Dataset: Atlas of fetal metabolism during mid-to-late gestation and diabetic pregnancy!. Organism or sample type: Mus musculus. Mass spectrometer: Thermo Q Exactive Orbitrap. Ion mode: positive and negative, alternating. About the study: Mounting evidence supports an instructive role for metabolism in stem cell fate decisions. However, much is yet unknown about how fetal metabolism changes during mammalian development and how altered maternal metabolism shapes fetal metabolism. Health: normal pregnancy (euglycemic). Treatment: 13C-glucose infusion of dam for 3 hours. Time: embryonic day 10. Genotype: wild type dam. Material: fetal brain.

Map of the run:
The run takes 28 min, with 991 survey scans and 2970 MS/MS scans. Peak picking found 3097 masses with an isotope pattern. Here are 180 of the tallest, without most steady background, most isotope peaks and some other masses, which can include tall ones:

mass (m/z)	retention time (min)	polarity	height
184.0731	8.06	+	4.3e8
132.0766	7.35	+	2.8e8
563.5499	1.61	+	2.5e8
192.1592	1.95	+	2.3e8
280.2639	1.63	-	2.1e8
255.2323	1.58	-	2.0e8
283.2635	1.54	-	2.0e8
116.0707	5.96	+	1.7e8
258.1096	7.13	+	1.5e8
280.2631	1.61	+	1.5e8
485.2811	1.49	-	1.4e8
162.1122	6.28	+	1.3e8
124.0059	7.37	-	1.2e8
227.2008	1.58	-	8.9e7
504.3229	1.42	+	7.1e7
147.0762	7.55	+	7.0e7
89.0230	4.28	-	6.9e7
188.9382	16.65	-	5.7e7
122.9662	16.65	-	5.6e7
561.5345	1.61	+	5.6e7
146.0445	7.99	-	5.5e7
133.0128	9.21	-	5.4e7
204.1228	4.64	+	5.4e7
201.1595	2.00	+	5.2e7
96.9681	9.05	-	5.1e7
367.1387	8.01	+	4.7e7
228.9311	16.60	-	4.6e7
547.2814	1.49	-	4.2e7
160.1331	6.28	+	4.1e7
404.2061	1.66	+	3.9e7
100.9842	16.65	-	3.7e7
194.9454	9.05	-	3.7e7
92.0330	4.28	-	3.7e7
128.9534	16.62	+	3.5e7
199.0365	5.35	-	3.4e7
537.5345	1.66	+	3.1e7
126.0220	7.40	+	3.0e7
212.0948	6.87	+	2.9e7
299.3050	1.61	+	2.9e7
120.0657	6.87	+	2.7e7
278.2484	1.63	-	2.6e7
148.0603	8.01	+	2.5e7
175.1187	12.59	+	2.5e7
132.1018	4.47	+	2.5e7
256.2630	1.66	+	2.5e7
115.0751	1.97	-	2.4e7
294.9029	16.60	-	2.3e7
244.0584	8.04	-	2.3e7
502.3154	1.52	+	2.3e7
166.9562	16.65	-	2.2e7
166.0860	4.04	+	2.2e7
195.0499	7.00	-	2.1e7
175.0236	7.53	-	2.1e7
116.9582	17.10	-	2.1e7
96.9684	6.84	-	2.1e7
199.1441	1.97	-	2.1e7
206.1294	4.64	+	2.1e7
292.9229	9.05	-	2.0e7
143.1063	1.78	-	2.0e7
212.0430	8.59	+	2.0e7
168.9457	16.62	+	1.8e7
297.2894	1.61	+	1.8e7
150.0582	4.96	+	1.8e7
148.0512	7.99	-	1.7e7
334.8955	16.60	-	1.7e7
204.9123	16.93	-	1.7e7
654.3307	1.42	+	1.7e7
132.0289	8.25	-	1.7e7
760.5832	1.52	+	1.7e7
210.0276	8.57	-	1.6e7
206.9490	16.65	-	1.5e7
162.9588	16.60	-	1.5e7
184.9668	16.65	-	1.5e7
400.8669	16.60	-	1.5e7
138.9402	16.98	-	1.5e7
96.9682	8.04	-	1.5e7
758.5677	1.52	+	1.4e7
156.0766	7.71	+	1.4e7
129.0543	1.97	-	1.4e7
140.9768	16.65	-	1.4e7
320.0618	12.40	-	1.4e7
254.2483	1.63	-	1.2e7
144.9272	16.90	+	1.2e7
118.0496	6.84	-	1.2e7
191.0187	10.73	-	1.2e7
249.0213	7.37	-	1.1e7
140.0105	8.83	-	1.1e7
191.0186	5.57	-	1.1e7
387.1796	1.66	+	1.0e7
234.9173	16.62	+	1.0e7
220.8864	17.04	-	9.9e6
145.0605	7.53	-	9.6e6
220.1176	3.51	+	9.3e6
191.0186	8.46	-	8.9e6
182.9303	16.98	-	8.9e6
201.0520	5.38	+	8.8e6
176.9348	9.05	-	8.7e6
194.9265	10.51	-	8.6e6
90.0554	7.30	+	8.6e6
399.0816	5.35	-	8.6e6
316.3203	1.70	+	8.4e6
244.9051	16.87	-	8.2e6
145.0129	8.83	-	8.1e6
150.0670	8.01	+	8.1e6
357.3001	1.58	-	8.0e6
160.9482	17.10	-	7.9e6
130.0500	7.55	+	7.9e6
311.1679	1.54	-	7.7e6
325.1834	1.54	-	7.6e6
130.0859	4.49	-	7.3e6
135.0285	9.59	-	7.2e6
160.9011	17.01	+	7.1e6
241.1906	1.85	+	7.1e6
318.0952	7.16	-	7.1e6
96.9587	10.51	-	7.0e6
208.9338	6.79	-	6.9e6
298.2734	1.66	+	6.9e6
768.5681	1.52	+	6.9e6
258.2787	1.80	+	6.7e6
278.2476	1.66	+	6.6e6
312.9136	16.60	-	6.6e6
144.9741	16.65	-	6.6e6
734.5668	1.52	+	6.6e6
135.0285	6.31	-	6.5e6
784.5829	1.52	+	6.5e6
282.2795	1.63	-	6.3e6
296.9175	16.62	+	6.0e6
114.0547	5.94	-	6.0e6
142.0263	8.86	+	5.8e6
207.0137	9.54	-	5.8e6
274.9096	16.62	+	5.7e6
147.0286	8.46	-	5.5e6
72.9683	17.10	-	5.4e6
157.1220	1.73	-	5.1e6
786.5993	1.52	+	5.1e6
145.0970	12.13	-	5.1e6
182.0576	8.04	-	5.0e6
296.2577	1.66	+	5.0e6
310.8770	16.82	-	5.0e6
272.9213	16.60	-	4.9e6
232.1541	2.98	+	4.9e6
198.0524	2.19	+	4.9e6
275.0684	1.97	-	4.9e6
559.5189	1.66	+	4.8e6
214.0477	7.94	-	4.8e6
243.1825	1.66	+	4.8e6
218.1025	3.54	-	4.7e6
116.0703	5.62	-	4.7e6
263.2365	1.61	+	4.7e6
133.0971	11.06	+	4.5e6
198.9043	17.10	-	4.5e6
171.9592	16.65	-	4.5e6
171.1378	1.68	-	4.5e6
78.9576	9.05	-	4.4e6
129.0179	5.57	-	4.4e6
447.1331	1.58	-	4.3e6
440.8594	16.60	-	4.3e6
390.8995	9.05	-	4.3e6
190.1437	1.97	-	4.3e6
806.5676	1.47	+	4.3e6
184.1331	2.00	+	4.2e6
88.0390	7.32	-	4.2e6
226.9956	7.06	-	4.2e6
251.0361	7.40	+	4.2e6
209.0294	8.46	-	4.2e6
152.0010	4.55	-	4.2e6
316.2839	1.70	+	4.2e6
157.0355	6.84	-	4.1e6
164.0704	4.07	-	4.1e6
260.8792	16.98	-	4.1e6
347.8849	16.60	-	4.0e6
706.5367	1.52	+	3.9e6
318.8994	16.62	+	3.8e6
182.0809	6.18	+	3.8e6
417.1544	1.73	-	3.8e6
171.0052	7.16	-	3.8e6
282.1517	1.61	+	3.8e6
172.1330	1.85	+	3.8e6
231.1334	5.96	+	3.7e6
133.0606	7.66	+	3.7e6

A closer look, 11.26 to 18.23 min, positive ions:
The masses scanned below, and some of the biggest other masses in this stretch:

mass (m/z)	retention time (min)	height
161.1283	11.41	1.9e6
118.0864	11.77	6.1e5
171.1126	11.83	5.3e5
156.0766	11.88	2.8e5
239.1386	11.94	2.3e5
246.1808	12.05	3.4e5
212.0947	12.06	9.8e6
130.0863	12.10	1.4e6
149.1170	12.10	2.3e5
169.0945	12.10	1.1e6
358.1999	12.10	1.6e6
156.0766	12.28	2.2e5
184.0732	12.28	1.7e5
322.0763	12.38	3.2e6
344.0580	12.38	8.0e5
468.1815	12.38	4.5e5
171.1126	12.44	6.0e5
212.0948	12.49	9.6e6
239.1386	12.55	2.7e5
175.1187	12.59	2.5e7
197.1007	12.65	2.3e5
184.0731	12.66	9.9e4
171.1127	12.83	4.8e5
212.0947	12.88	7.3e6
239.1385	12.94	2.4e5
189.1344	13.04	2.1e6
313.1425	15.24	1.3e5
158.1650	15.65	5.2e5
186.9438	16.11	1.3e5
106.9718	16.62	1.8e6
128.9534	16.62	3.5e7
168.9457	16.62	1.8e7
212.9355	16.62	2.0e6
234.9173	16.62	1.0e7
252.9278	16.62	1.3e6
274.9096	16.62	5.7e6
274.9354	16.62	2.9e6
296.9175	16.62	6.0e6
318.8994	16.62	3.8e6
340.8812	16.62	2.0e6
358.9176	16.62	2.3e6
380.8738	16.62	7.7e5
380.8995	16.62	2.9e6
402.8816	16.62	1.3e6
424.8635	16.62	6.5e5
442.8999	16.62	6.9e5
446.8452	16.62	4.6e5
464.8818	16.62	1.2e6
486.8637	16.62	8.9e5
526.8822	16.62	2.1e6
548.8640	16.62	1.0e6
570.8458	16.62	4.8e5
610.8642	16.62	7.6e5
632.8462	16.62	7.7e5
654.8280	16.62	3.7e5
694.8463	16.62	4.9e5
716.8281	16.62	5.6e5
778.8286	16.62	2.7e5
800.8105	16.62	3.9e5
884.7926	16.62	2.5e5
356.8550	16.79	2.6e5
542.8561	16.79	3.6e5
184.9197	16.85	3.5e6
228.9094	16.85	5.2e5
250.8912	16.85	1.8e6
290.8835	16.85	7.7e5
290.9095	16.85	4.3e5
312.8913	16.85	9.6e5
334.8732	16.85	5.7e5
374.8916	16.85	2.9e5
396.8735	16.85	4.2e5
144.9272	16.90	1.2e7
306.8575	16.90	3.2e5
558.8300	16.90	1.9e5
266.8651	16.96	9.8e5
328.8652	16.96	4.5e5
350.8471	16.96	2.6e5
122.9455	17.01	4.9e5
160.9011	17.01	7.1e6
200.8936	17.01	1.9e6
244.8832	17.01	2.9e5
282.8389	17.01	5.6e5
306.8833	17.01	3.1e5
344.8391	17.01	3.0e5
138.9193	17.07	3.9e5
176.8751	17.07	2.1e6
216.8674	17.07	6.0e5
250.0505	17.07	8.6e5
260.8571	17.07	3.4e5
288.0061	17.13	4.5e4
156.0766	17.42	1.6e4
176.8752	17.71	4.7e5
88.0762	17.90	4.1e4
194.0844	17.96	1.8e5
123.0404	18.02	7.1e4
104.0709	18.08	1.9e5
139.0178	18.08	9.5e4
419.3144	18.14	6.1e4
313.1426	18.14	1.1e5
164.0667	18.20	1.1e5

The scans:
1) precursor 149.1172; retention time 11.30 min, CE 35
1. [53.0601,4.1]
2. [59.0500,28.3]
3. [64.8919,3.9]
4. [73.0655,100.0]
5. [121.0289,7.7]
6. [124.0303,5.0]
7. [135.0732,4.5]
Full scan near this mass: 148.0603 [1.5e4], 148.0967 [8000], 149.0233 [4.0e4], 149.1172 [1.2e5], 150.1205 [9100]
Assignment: Ion C7H17O3+, likely [M+H]+ of C7H16O3; structure open. Likely class: Organooxygen compounds.
Structure candidates for C7H16O3 [M+H]+, most likely first:
1-(1-methoxypropan-2-yloxy)propan-2-ol, COCC(C)OCC(C)O (21%)
2-(2-methoxypropoxy)propan-1-ol, COC(C)COC(C)CO (3%)
none of these (76%)

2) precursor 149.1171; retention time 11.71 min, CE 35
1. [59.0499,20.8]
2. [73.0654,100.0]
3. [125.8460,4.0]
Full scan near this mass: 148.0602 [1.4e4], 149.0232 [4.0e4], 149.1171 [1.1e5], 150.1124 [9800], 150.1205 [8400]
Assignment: Ion formula C7H17O3+; adduct and structure open. Likely class: Organooxygen compounds.

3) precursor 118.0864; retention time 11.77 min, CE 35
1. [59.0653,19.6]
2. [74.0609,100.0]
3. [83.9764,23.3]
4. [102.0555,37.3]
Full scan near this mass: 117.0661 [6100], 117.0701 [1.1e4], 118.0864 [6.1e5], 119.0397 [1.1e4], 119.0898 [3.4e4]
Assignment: Ion formula C5H12NO2+; adduct and structure open.

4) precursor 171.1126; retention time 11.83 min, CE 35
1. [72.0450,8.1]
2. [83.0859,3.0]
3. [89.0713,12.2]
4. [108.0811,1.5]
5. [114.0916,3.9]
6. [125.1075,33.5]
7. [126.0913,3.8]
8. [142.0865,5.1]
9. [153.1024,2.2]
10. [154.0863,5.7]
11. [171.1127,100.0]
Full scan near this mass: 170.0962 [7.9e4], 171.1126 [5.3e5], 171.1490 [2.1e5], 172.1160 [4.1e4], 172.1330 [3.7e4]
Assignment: Ion formula C8H15N2O2+; adduct and structure open.
Structure candidates for C8H14N2O2 [M+H]+, most likely first:
1,5-diazecane-2,6-dione, O=C1CCCCNC(=O)CCN1 (10%)
none of these (90%)

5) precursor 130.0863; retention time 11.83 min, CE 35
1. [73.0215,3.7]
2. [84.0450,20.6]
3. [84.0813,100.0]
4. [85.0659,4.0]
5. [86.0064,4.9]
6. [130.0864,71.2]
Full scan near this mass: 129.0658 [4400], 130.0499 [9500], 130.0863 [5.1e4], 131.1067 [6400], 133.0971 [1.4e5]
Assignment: Ion C6H12NO2+, likely [M+H]+ of C6H11NO2; structure open. Likely class: Carboxylic acids and derivatives.
Structure candidates for C6H11NO2 [M+H]+, most likely first:
Pipecolic acid, O=C(O)C1CCCCN1 (10%)
N-Methyl-L-proline, CN1CCCC1C(=O)O (4%)
none of these (86%)

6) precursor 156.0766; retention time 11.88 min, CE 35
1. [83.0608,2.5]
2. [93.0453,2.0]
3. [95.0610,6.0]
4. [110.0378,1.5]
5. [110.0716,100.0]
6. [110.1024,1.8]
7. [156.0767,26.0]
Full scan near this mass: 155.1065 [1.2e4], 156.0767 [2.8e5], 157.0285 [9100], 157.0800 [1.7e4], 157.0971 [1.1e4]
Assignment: histidine, NC(Cc1c[nH]cn1)C(=O)O; C6H9N3O2, [M+H]+. No standard was run.
Structure candidates for C6H9N3O2 [M+H]+, most likely first:
histidine, NC(Cc1c[nH]cn1)C(=O)O (91%)
none of these (9%)

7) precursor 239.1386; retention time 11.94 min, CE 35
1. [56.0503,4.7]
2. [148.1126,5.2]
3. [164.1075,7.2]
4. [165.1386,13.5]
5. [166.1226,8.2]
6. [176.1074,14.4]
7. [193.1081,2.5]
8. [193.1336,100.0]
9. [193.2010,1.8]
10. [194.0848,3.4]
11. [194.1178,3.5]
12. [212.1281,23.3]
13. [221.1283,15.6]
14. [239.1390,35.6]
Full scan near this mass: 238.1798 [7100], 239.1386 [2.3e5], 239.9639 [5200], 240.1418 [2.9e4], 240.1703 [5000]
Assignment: Ion formula C12H19N2O3+; adduct and structure open. Likely class: Carboxylic acids and derivatives.
Structure candidates for C12H18N2O3 [M+H]+, most likely first:
O=C(O)C1C2CNCC(C2)C2CCCC(=O)N21 (4%)
2-amino-6-(2-formyl-5-methylpyrrol-1-yl)hexanoic acid, Cc1ccc(C=O)n1CCCCC(N)C(=O)O (in silico) (4%)
O=C(O)C1CC2(CN1)CC1(CCCC1)NC2=O (3%)
none of these (89%)

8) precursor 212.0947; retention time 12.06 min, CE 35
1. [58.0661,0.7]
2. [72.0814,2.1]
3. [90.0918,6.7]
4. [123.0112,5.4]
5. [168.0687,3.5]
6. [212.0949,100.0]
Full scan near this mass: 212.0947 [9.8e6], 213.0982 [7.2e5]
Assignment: Ion formula C7H18NO4S+; adduct and structure open. Likely class: Organic sulfonic acids and derivatives.

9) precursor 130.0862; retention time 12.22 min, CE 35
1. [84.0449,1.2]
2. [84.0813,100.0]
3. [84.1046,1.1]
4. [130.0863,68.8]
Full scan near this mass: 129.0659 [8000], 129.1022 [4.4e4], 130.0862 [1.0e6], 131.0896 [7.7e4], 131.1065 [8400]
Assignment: Ion C6H12NO2+, likely [M+H]+ of C6H11NO2; structure open. Likely class: Carboxylic acids and derivatives.
Structure candidates for C6H11NO2 [M+H]+, most likely first:
Pipecolic acid, O=C(O)C1CCCCN1 (14%)
none of these (86%)

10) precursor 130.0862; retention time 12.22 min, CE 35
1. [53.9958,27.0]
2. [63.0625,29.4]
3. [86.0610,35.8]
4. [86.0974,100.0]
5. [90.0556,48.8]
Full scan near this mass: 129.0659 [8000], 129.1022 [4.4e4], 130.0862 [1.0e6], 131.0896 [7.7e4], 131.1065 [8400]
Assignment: Ion formula C6H12NO2+; adduct and structure open.

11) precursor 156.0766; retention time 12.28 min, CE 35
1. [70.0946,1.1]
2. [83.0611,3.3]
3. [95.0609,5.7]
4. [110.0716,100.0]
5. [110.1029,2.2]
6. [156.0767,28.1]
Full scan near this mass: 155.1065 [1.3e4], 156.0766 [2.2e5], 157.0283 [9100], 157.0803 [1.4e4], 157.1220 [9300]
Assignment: histidine, NC(Cc1c[nH]cn1)C(=O)O; C6H9N3O2, [M+H]+. No standard was run.
Structure candidates for C6H9N3O2 [M+H]+, most likely first:
histidine, NC(Cc1c[nH]cn1)C(=O)O (95%)
none of these (5%)

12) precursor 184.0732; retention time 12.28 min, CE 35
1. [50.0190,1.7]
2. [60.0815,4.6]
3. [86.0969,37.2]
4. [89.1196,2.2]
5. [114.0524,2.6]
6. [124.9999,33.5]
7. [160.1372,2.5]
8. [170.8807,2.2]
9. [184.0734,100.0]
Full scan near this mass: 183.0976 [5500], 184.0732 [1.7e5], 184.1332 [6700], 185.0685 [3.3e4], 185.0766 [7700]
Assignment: Phosphocholine, C[N+](C)(C)CCOP(=O)([O-])O; C5H15NO4P, [M]+. No standard was run.
Structure candidates for C5H14NO4P [M]+, most likely first:
Phosphocholine, C[N+](C)(C)CCOP(=O)([O-])O (94%)
none of these (6%)

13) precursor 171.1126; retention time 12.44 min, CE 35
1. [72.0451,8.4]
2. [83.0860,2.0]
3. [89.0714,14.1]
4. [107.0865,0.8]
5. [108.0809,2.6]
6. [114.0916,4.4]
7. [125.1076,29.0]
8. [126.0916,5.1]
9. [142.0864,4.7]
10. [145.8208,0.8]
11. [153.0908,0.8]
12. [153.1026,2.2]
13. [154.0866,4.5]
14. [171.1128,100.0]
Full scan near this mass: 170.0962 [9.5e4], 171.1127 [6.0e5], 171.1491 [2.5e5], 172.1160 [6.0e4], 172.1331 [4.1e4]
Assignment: Ion formula C8H15N2O2+; adduct and structure open.
Structure candidates for C8H14N2O2 [M+H]+, most likely first:
1,5-diazecane-2,6-dione, O=C1CCCCNC(=O)CCN1 (10%)
none of these (90%)

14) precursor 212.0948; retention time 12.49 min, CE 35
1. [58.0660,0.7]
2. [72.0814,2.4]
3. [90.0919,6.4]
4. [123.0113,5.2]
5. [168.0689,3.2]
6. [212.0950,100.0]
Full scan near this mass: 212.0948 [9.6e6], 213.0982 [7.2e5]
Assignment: Ion formula C7H18NO4S+; adduct and structure open. Likely class: Organic sulfonic acids and derivatives.

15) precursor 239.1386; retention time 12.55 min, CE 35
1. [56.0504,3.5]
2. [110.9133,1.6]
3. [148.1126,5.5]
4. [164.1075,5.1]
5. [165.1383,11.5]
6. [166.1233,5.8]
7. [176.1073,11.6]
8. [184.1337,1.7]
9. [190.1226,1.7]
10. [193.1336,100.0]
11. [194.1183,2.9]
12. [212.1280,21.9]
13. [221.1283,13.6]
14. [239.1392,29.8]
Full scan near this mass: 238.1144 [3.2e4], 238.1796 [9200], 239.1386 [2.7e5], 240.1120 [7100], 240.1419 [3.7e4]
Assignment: Ion formula C12H19N2O3+; adduct and structure open. Likely class: Carboxylic acids and derivatives.
Structure candidates for C12H18N2O3 [M+H]+, most likely first:
O=C(O)C1C2CNCC(C2)C2CCCC(=O)N21 (4%)
2-amino-6-(2-formyl-5-methylpyrrol-1-yl)hexanoic acid, Cc1ccc(C=O)n1CCCCC(N)C(=O)O (in silico) (4%)
O=C(O)C1CC2(CN1)CC1(CCCC1)NC2=O (3%)
none of these (89%)

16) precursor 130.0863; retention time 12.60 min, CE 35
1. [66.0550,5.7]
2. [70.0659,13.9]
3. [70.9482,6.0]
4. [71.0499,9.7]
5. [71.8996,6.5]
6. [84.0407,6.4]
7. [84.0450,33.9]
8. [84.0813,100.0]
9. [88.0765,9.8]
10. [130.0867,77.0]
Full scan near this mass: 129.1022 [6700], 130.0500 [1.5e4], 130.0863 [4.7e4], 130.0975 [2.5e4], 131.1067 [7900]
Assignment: Ion formula C6H12NO2+; adduct and structure open. Likely class: Carboxylic acids and derivatives.

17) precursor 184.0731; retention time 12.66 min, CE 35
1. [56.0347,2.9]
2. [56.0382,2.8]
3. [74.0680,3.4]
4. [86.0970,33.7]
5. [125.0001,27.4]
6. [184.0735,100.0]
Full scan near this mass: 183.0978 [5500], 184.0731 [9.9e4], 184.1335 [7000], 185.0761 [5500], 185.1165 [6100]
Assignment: Ion formula C5H15NO4P+; adduct and structure open. Likely class: Organic phosphoric acids and derivatives.

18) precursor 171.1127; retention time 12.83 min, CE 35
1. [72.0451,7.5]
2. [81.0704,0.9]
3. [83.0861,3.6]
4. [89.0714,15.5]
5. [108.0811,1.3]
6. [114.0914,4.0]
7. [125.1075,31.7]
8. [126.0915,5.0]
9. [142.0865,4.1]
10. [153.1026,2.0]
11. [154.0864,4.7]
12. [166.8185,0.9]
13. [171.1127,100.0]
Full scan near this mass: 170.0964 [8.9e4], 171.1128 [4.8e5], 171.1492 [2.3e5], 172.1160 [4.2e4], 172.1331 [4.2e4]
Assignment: Ion formula C8H15N2O2+; adduct and structure open.
Structure candidates for C8H14N2O2 [M+H]+, most likely first:
1,5-diazecane-2,6-dione, O=C1CCCCNC(=O)CCN1 (10%)
none of these (90%)

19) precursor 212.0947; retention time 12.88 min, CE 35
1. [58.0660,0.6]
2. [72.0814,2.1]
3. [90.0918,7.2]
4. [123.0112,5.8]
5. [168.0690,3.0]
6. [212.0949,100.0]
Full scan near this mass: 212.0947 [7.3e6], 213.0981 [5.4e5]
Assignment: Ion formula C7H18NO4S+; adduct and structure open.

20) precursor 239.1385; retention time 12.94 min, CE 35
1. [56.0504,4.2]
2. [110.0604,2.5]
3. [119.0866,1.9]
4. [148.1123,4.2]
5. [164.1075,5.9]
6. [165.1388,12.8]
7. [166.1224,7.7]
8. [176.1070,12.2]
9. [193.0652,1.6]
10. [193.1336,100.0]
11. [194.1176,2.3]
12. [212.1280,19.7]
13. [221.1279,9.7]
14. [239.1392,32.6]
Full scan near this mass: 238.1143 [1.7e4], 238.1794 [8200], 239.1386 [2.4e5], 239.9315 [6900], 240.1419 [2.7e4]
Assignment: Ion formula C12H19N2O3+; adduct and structure open. Likely class: Carboxylic acids and derivatives.
Structure candidates for C12H18N2O3 [M+H]+, most likely first:
O=C(O)C1C2CNCC(C2)C2CCCC(=O)N21 (4%)
2-amino-6-(2-formyl-5-methylpyrrol-1-yl)hexanoic acid, Cc1ccc(C=O)n1CCCCC(N)C(=O)O (in silico) (4%)
O=C(O)C1CC2(CN1)CC1(CCCC1)NC2=O (3%)
none of these (89%)

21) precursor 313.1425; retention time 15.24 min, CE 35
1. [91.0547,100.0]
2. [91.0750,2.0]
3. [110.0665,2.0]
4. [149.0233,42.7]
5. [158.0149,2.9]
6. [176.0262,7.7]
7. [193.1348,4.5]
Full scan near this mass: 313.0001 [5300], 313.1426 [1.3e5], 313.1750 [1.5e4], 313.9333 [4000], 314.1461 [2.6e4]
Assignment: Ion formula C19H21O4+; adduct and structure open. Likely class: Benzene and substituted derivatives.

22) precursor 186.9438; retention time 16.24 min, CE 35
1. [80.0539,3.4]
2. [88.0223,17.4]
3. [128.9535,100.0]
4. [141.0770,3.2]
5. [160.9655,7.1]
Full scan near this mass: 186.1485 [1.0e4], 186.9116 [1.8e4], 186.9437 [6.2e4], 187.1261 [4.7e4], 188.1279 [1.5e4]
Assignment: Reads as inorganic or metal-containing ion. The spectrum may be mixed.

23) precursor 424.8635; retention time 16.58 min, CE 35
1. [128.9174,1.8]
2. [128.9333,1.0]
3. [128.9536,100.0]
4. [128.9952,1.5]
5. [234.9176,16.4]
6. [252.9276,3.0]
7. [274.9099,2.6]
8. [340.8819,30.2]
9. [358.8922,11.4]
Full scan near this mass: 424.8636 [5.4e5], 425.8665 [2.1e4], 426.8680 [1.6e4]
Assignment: Reads as inorganic or metal-containing ion.

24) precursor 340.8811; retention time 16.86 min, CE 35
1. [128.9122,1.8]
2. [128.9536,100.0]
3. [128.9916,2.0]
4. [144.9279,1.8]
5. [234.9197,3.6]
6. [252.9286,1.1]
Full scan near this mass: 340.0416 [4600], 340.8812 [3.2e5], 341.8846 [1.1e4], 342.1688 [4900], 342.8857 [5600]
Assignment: Reads as inorganic or metal-containing ion. A better scan would help confirm this.

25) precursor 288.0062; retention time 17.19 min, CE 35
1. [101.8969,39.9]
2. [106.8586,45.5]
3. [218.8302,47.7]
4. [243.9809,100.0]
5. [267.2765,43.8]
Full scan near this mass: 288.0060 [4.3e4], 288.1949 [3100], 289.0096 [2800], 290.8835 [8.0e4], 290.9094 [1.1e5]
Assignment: Reads as inorganic or metal-containing ion.

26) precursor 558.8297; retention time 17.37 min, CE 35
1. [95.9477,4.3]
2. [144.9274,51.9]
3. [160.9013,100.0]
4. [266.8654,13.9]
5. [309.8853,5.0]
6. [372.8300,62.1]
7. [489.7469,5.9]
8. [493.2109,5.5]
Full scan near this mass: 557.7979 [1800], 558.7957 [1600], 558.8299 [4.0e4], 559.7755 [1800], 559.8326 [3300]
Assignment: Reads as inorganic or metal-containing ion.

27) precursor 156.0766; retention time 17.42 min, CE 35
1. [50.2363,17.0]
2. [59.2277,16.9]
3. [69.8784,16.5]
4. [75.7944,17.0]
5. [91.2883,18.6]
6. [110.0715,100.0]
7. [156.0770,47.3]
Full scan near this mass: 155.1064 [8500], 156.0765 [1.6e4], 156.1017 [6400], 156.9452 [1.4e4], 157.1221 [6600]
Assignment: Neutral losses: CH2O2 to 110.0715. Tentatively histidine, NC(Cc1c[nH]cn1)C(=O)O (C6H9N3O2, [M+H]+). A better scan would help confirm this.
Structure candidates for C6H9N3O2 [M+H]+, most likely first:
histidine, NC(Cc1c[nH]cn1)C(=O)O (69%)
NC(Cc1cn2n1C2)C(=O)O (3%)
2-amino-3-(4H-pyrazol-3-yl)propanoic acid, NC(CC1=NN=CC1)C(=O)O (3%)
none of these (25%)

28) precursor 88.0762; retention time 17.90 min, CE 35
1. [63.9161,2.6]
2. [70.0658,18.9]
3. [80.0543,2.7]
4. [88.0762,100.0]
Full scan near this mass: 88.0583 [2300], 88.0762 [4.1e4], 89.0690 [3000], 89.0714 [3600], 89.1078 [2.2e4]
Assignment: Ion formula C4H10NO+; adduct and structure open.
Structure candidates for C4H9NO [M+H]+, most likely first:
2-(1-Aziridinyl)ethanol, OCCN1CC1 (6%)
2-aminobut-3-en-2-ol, C=CC(C)(N)O (3%)
(1-methylaziridin-2-yl)methanol, CN1CC1CO (3%)
none of these (88%)

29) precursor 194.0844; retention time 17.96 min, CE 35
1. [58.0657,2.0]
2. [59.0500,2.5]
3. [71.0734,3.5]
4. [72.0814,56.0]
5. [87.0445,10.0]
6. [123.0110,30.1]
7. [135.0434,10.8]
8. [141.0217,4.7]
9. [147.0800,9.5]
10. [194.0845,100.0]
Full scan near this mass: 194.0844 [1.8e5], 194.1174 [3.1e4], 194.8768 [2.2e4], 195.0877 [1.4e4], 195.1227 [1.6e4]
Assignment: Best ion formula, uncertain: C7H16NO3S+.

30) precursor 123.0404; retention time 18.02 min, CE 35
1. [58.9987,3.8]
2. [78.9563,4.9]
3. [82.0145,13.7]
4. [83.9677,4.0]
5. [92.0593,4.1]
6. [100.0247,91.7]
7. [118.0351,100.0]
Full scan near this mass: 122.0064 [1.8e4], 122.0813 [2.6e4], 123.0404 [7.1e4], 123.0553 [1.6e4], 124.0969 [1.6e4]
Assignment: Likely magnesium adduct ion: MgC4H7N2O+.

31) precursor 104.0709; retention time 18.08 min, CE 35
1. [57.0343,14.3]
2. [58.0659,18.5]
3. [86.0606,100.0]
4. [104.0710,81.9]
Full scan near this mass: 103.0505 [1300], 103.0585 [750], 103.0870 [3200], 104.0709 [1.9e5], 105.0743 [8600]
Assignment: Neutral losses: H2O to 86.0606, CH2O2 to 58.0659. Tentatively 3-aminoisobutanoic acid, CC(CN)C(=O)O (C4H9NO2, [M+H]+).
Structure candidates for C4H9NO2 [M+H]+, most likely first:
3-aminoisobutanoic acid, CC(CN)C(=O)O (62%)
none of these (38%)

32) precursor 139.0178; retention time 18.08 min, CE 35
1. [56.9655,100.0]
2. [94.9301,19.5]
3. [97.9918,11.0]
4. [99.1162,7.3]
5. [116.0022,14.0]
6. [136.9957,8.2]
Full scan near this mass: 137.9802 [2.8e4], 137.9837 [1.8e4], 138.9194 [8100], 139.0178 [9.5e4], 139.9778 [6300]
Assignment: Reads as inorganic or metal-containing ion. A better scan would help confirm this.

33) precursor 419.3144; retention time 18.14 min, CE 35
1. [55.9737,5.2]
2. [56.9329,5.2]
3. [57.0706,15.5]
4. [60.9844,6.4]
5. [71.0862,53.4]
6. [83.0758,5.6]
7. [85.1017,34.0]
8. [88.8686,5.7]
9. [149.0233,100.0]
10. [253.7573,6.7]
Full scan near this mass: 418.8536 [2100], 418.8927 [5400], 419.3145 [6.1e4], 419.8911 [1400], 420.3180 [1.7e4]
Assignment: Ion C26H43O4+, likely [M+H]+ of C26H42O4; structure open. Likely class: Benzene and substituted derivatives.

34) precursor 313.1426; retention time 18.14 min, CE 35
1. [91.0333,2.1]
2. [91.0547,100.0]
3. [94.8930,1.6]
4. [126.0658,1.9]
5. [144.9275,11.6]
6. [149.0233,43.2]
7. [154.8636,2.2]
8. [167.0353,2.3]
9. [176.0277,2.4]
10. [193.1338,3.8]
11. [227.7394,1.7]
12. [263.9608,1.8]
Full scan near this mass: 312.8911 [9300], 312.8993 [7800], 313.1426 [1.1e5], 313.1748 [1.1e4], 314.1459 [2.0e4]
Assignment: [M+H]+ of C19H20O4; probably Benzyl butyl phthalate, CCCCOC(=O)c1ccccc1C(=O)OCc1ccccc1 or a near isomer.

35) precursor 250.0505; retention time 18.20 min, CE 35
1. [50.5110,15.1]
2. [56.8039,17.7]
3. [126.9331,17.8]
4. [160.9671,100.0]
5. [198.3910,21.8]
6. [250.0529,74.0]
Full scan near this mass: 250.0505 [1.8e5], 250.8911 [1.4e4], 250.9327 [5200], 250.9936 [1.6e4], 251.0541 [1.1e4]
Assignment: Ion formula C7H17KNO4S+; adduct and structure open. Another ion of the same compound would help confirm this.

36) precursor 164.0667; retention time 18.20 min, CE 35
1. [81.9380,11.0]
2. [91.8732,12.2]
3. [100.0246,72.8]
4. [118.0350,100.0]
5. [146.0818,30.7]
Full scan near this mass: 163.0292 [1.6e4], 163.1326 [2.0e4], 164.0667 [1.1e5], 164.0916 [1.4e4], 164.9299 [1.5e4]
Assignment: Likely magnesium adduct ion: MgC6H10N3O+.

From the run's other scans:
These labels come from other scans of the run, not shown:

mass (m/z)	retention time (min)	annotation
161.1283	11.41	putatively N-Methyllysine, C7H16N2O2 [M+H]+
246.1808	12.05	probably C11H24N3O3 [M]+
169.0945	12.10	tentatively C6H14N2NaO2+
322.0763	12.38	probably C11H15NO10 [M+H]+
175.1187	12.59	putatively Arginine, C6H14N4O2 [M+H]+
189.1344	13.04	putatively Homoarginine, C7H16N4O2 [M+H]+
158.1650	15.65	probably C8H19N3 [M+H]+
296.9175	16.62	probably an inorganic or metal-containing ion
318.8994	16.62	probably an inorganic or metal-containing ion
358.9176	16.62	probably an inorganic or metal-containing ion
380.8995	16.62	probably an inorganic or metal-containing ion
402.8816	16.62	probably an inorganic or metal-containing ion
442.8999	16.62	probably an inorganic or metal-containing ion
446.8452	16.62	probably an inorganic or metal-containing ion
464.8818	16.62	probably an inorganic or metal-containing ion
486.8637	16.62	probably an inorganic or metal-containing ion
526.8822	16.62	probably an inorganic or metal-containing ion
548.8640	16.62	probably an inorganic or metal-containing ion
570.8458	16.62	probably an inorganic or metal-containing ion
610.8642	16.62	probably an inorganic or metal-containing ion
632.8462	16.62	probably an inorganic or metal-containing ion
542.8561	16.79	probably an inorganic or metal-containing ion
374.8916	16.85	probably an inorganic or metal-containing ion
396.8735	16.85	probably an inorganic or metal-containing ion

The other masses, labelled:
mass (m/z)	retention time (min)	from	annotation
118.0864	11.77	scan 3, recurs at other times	C5H12NO2+ (perhaps background, or a peak's tail)
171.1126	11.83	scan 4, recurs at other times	C8H15N2O2+ (perhaps background, or a peak's tail)
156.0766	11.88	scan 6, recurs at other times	histidine, C6H9N3O2 [M+H]+ (perhaps background, or a peak's tail)
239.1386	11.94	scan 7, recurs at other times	C12H19N2O3+ (perhaps background, or a peak's tail)
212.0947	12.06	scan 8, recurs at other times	C7H18NO4S+ (perhaps background, or a peak's tail)
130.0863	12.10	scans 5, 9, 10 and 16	probably C6H11NO2 [M+H]+
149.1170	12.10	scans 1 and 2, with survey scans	probably an isotope peak of 147.1126, and not the ion that its scan alone suggests
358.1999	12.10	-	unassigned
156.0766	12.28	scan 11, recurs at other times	histidine, C6H9N3O2 [M+H]+ (perhaps background, or a peak's tail)
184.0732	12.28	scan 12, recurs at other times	Phosphocholine, C5H15NO4P [M]+ (perhaps background, or a peak's tail)
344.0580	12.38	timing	probably [M+Na]+ of the molecule that gives 322.0763 (C11H15NO10)
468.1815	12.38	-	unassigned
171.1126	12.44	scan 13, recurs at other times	C8H15N2O2+ (perhaps background, or a peak's tail)
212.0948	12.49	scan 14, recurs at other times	C7H18NO4S+ (perhaps background, or a peak's tail)
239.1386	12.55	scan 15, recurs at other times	C12H19N2O3+ (perhaps background, or a peak's tail)
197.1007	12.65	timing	probably [M+Na]+ of the molecule that gives 175.1187 (putatively Arginine)
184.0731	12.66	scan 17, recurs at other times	C5H15NO4P+ (perhaps background, or a peak's tail)
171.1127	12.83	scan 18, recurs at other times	C8H15N2O2+ (perhaps background, or a peak's tail)
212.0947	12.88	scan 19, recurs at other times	C7H18NO4S+ (perhaps background, or a peak's tail)
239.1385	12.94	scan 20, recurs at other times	C12H19N2O3+ (perhaps background, or a peak's tail)
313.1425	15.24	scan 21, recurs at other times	C19H21O4+ (perhaps background, or a peak's tail)
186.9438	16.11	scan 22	probably an inorganic or metal-containing ion
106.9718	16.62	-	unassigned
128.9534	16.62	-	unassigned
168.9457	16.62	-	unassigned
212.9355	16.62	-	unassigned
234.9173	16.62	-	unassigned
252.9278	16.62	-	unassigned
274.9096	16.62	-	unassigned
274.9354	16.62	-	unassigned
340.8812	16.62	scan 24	probably an inorganic or metal-containing ion
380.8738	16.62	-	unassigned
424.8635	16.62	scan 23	probably an inorganic or metal-containing ion
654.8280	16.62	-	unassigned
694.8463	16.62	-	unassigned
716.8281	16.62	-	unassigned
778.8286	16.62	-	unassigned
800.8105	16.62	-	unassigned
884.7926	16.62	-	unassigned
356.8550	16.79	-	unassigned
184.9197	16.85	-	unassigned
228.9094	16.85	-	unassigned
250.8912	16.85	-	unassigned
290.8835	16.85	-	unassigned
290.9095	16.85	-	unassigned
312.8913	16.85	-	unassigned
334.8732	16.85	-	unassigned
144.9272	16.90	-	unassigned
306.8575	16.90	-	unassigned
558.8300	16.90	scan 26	probably an inorganic or metal-containing ion
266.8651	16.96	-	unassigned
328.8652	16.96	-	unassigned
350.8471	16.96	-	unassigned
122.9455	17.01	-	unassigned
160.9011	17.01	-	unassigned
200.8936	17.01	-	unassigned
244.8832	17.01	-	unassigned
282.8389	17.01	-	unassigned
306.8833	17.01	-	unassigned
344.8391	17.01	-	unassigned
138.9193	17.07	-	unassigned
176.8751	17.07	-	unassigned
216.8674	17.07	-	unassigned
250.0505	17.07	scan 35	probably C7H17KNO4S+
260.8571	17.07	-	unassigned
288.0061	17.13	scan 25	probably an inorganic or metal-containing ion
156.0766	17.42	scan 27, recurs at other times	tentatively histidine, C6H9N3O2 [M+H]+ (perhaps background, or a peak's tail)
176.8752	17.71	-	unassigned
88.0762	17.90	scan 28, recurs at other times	C4H10NO+ (perhaps background, or a peak's tail)
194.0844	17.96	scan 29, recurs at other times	tentatively C7H16NO3S+ (perhaps background, or a peak's tail)
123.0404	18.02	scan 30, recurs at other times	probably a magnesium adduct ion (perhaps background, or a peak's tail)
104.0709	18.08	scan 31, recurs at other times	tentatively 3-aminoisobutanoic acid, C4H9NO2 [M+H]+ (perhaps background, or a peak's tail)
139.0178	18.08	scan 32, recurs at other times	probably an inorganic or metal-containing ion (perhaps background, or a peak's tail)
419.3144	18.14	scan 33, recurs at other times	probably C26H42O4 [M+H]+ (perhaps background, or a peak's tail)
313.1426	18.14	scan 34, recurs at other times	likely Benzyl butyl phthalate or an isomer, C19H20O4 [M+H]+, usually a lab contaminant (perhaps background, or a peak's tail)
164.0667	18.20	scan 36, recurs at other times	probably a magnesium adduct ion (perhaps background, or a peak's tail)

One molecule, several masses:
- At 12.38 min, 2 masses probably come from one molecule, C11H15NO10: 322.0763 [M+H]+ and 344.0580 [M+Na]+.
- At 12.59 min, 2 masses probably come from one molecule, putatively Arginine (C6H14N4O2): 175.1187 [M+H]+ and 197.1007 [M+Na]+.